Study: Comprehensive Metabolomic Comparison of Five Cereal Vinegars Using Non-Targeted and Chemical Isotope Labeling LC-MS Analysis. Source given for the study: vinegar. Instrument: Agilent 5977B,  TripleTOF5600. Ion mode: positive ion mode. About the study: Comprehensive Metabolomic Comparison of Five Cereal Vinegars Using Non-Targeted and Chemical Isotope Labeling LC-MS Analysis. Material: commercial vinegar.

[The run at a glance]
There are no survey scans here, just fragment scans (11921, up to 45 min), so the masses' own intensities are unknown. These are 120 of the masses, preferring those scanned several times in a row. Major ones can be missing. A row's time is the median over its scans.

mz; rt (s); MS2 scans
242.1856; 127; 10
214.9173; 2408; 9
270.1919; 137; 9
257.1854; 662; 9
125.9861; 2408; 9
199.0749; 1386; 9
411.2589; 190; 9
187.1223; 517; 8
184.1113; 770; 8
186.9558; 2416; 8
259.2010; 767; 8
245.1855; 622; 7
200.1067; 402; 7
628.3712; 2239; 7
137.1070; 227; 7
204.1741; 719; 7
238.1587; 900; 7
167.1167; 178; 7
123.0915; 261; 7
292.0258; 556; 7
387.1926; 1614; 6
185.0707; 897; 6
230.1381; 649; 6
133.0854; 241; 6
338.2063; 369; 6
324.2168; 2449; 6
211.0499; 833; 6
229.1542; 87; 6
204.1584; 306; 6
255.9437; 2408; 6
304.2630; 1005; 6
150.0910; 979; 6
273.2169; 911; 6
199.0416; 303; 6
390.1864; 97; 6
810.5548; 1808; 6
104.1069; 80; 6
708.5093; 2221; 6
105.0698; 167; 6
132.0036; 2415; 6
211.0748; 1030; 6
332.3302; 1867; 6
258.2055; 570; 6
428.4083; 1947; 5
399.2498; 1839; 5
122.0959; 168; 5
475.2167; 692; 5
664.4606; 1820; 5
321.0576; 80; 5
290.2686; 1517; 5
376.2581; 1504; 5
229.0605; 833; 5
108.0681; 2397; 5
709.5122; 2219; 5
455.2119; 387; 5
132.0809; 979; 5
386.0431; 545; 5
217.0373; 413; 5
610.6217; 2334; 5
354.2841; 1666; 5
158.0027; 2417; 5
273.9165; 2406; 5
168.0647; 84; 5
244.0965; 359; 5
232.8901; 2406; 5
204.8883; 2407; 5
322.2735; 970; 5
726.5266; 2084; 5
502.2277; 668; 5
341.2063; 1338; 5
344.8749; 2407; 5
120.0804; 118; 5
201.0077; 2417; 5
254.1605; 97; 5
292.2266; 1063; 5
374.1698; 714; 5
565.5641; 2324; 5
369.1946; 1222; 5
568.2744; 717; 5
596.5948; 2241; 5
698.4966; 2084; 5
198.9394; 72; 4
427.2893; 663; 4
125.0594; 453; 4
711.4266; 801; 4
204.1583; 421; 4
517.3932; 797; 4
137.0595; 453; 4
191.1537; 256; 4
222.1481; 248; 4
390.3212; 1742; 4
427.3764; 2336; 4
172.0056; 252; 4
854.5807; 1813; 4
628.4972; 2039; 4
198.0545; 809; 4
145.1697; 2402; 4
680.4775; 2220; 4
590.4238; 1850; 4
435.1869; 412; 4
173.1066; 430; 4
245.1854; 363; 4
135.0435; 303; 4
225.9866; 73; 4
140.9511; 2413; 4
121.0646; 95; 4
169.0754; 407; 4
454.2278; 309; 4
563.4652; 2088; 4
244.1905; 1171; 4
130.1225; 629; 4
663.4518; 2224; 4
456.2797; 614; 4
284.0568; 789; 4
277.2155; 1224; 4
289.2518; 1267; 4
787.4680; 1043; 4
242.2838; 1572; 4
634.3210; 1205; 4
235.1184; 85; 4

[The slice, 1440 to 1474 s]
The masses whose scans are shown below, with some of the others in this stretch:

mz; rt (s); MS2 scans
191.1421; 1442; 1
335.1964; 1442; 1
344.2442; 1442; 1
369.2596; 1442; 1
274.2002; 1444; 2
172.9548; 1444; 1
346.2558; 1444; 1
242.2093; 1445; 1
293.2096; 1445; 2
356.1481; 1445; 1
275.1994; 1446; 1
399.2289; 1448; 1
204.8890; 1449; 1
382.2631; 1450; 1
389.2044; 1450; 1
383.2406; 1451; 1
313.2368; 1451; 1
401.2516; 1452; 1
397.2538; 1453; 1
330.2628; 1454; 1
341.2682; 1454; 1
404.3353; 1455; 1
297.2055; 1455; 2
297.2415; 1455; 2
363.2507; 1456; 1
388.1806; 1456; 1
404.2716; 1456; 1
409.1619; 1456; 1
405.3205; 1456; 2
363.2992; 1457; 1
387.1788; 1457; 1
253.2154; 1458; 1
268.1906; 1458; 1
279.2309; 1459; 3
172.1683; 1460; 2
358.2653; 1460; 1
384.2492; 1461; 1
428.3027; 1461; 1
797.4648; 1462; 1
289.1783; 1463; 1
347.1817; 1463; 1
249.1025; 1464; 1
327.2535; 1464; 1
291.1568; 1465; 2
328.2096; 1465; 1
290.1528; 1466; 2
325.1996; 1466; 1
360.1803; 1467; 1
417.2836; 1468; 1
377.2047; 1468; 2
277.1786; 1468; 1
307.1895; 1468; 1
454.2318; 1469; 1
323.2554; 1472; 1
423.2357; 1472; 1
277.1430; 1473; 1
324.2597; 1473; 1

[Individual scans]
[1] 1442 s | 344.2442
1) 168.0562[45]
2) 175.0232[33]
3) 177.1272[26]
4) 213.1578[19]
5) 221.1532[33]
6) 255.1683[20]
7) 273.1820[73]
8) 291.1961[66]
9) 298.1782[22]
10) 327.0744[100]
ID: Unknown.

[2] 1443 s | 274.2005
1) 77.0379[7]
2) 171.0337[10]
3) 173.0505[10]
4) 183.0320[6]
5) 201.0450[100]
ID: Tentative composition C14H28NO4+. This spectrum alone may not be enough to confirm it. Much of the strong signal is not assigned to this ion.

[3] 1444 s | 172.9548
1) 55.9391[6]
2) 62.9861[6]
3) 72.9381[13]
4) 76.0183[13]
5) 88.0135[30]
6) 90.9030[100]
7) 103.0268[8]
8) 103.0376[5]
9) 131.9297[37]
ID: Reads as inorganic or metal-containing ion.

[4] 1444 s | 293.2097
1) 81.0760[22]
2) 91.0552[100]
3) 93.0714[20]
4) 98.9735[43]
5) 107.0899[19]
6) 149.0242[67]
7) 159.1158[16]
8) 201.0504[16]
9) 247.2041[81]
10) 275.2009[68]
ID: Likely formula C18H28O3 ([M+H]+, ion C18H29O3+).
Peak formulas, by exact mass: m/z 275.2009 C18H27O2+ loss of H2O; m/z 247.2041 C17H27O+ loss of CH2O2; m/z 159.1158 C12H15+; m/z 91.0552 C7H7+

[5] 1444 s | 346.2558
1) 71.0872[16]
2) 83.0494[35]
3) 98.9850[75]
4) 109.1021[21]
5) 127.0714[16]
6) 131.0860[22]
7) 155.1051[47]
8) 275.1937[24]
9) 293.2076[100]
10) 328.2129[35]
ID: Small ions: 131.0860 C10H11+, 109.1021 C8H13+.

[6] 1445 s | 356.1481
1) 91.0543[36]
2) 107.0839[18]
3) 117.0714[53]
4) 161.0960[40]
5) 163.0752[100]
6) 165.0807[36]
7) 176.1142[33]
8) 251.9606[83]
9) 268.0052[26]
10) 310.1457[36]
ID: Likely formula C20H21NO5 ([M+H]+, ion C20H22NO5+).

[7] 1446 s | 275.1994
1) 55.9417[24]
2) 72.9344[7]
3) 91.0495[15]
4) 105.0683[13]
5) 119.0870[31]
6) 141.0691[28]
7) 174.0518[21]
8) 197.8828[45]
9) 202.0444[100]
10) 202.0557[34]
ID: Tentative composition C18H27O2+. Another ion of the same compound would help confirm this.

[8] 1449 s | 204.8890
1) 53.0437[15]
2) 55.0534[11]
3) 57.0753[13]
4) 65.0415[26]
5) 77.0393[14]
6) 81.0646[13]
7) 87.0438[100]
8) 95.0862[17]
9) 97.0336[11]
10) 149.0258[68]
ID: Unassigned.

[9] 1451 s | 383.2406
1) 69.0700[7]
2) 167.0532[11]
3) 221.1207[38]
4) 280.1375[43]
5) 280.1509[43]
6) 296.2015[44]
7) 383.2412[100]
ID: Tentative composition C21H35O6+. Another ion of the same compound would help confirm this.

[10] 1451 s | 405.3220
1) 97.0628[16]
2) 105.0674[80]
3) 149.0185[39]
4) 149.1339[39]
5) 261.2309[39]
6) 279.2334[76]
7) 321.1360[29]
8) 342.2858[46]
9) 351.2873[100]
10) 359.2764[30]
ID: Unknown.

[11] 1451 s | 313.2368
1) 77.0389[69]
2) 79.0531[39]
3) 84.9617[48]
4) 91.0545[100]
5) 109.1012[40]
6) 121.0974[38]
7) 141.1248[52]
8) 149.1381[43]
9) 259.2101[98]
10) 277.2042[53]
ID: Ion formula C18H33O4+; adduct and structure open. Much of the strong signal is not assigned to this ion.

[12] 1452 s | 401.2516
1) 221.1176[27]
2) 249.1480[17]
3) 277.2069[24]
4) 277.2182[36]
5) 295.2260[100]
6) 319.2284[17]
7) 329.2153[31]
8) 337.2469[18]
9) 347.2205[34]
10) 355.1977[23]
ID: Tentative composition C21H37O7+.

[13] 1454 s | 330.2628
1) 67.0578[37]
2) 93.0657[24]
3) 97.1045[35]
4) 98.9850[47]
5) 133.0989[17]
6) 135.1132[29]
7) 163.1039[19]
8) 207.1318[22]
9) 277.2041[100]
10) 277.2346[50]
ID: Ion formula C18H36NO4+; adduct and structure open. Much of the strong signal is not assigned to this ion.

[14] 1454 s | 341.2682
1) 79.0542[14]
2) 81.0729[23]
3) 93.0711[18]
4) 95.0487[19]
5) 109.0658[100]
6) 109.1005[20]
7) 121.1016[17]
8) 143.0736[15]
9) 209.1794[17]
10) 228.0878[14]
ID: Ion formula C20H37O4+; adduct and structure open.
Peak formulas, by exact mass: m/z 121.1016 C9H13+; m/z 109.1005 C8H13+; m/z 109.0658 C7H9O+; m/z 95.0487 C6H7O+; m/z 93.0711 C7H9+; m/z 79.0542 C6H7+

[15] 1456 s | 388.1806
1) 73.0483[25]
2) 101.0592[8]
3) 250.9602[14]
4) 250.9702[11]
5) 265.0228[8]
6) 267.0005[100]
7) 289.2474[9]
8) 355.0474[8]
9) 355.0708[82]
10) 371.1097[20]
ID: Reads as siloxane background ion.

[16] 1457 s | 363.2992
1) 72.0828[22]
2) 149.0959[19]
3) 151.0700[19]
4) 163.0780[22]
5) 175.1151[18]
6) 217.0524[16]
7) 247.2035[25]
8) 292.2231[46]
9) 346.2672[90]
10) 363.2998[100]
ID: Tentative composition C22H39N2O2+.

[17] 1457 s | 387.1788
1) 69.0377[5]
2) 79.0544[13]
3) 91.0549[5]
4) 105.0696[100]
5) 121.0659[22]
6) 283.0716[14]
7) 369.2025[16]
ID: Tentatively Cc1ccc(C2OC3COC(c4ccc(C)cc4)OC3C(C(O)CO)O2)cc1 (C22H26O6, [M+H]+).
Peak formulas, by exact mass: m/z 121.0659 C8H9O+; m/z 105.0696 C8H9+; m/z 91.0549 C7H7+; m/z 79.0544 C6H7+
Chance of each structure for C22H26O6 [M+H]+: Cc1ccc(C2OC3COC(c4ccc(C)cc4)OC3C(C(O)CO)O2)cc1: 0.58; Cc1ccc(COC2OC3COC(c4ccc(C)cc4)OC3C(O)C2O)cc1: 0.05; not listed: 0.37

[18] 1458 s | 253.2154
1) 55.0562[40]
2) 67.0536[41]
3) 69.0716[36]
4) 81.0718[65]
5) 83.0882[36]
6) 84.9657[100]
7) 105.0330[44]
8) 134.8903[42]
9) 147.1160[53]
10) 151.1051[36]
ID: Likely formula C16H28O2 ([M+H]+, ion C16H29O2+). Much of the strong signal is not assigned to this ion.

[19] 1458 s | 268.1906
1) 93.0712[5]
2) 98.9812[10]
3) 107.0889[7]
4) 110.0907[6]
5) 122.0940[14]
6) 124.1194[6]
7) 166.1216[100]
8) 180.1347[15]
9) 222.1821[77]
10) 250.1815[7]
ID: Tentative composition C15H26NO3+. This scan alone may not settle the call.

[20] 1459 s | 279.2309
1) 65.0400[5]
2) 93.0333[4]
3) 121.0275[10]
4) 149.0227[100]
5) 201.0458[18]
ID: Tentative composition C18H31O2+. This spectrum alone may not be enough to confirm it. Much of the strong signal is not assigned to this ion.

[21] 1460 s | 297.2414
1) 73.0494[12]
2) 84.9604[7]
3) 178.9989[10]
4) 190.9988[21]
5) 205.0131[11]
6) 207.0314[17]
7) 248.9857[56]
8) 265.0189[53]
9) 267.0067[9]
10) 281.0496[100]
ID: Reads as siloxane background ion.

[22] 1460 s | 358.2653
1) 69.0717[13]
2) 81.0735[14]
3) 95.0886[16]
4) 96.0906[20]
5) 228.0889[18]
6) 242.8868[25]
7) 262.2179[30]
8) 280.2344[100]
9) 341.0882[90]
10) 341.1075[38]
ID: Unknown.

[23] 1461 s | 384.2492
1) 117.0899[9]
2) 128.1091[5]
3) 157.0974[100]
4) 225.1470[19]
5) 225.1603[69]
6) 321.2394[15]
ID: Tentative composition C24H34NO3+. Much of the strong signal is not assigned to this ion.

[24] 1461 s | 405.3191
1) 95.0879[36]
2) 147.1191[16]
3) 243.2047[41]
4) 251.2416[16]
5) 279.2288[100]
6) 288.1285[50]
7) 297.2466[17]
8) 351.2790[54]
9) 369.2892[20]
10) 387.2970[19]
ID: No confident match or formula.

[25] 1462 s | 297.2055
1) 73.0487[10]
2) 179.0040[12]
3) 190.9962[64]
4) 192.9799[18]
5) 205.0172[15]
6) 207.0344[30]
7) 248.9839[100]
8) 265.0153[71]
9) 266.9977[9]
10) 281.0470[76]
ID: Reads as siloxane background ion.

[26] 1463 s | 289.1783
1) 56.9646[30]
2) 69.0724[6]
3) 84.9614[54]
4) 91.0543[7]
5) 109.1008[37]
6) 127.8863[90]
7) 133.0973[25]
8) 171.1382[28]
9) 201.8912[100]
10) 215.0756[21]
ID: Small ions: 109.1008 C8H13+, 91.0543 C7H7+.

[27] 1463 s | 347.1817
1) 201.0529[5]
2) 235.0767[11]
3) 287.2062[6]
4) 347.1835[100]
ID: Tentative composition C18H28NaO5+. Another ion of the same compound would help confirm this.

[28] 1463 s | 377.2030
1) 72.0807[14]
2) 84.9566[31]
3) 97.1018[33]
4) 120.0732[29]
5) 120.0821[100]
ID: Small ions: 97.1018 C7H13+, 72.0807 C4H10N+.

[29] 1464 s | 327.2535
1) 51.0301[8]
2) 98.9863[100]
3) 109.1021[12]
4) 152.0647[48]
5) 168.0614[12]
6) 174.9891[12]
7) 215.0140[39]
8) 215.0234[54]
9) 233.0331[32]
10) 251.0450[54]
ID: Tentative composition C19H35O4+. This spectrum alone may not be enough to confirm it. Much of the strong signal is not assigned to this ion.

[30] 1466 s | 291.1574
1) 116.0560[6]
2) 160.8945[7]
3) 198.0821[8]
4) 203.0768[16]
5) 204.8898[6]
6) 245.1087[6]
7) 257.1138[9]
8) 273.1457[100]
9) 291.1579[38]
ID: Tentative composition C17H23O4+. This scan alone may not settle the call.

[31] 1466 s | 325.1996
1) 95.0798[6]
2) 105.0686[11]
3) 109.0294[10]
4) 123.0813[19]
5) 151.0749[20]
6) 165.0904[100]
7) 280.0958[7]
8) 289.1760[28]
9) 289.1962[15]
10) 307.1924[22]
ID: Tentative composition C18H29O5+.
Peak formulas, by exact mass: m/z 307.1924 C18H27O4+ loss of H2O; m/z 165.0904 C10H13O2+; m/z 151.0749 C9H11O2+; m/z 123.0813 C8H11O+; m/z 109.0294 C6H5O2+

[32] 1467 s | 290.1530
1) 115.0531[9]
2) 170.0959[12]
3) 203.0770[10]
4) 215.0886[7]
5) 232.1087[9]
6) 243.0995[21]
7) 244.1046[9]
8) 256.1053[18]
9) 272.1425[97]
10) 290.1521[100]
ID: Neutral losses: H2O to 272.1425. Tentative formulas, best first: C20H20NO+ 0.91. Top candidate: [M+H]+ of C20H19NO. If C20H20NO+: assigned ions: 272.1425 C20H18N+, 170.0959 C12H12N+.

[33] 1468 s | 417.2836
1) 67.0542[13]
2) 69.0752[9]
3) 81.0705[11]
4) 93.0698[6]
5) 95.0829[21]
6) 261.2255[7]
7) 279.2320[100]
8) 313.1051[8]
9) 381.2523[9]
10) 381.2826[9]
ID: Ion formula C22H41O7+; adduct and structure open.
Peak formulas, by exact mass: m/z 279.2320 C18H31O2+; m/z 93.0698 C7H9+; m/z 81.0705 C6H9+; m/z 67.0542 C5H7+

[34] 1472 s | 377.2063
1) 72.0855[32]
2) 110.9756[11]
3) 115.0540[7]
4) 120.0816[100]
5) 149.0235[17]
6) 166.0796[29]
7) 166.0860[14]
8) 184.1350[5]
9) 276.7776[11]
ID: Small ions: 120.0816 C8H10N+, 115.0540 C9H7+. Possible markers: 120.0816 (phenylalanine immonium).

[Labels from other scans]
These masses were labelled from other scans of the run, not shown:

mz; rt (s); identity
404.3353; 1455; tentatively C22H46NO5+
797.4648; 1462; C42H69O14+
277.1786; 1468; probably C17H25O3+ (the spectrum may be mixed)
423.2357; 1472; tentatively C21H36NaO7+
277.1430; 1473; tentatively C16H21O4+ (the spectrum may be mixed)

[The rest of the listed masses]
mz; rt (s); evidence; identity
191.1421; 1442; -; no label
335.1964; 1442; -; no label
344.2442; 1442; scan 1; no label
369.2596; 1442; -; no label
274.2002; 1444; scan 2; tentatively C14H28NO4+ (the spectrum may be mixed)
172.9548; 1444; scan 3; probably an inorganic or metal-containing ion
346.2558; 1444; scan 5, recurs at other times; no label (perhaps background, or a peak's tail)
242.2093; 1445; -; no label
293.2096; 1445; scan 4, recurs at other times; probably C18H28O3 [M+H]+ (perhaps background, or a peak's tail)
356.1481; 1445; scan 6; probably C20H21NO5 [M+H]+
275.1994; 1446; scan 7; tentatively C18H27O2+
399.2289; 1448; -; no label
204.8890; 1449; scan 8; no label
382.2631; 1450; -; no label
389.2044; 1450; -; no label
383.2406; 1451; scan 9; tentatively C21H35O6+
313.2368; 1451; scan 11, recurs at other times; probably C18H33O4+ (the spectrum may be mixed) (perhaps background, or a peak's tail)
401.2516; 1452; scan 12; tentatively C21H37O7+
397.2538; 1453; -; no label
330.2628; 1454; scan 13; probably C18H36NO4+ (the spectrum may be mixed)
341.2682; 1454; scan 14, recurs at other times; C20H37O4+ (perhaps background, or a peak's tail)
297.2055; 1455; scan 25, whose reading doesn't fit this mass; no label
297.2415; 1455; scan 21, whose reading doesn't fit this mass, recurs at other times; no label (perhaps background, or a peak's tail)
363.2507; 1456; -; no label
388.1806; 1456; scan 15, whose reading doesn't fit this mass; no label
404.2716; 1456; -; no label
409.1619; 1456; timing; probably [M+Na]+ of the molecule that gives 387.1788 (C22H26O6)
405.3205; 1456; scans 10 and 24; no label
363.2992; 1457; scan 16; tentatively C22H39N2O2+
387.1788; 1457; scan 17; tentatively Cc1ccc(C2OC3COC(c4ccc(C)cc4)OC3C(C(O)CO)O2)cc1, C22H26O6 [M+H]+
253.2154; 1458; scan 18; probably C16H28O2 [M+H]+ (the spectrum may be mixed)
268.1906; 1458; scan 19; tentatively C15H26NO3+
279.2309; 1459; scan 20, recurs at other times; tentatively C18H31O2+ (the spectrum may be mixed) (perhaps background, or a peak's tail)
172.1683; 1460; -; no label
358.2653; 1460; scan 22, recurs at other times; no label (perhaps background, or a peak's tail)
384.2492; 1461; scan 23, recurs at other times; tentatively C24H34NO3+ (the spectrum may be mixed) (perhaps background, or a peak's tail)
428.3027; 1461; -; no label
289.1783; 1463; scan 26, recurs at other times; no label (perhaps background, or a peak's tail)
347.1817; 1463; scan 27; tentatively C18H28NaO5+
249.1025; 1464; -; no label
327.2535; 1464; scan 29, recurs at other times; tentatively C19H35O4+ (the spectrum may be mixed) (perhaps background, or a peak's tail)
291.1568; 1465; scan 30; tentatively C17H23O4+
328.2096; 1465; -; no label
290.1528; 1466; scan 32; no label
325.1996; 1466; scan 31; tentatively C18H29O5+
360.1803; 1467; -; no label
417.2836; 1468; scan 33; C22H41O7+
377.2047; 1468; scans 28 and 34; no label
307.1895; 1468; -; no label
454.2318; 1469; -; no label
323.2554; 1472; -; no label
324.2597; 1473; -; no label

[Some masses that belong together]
- At 1457 s, 2 masses probably come from one molecule, tentatively Cc1ccc(C2OC3COC(c4ccc(C)cc4)OC3C(C(O)CO)O2)cc1 (C22H26O6): 387.1788 [M+H]+ and 409.1619 [M+Na]+.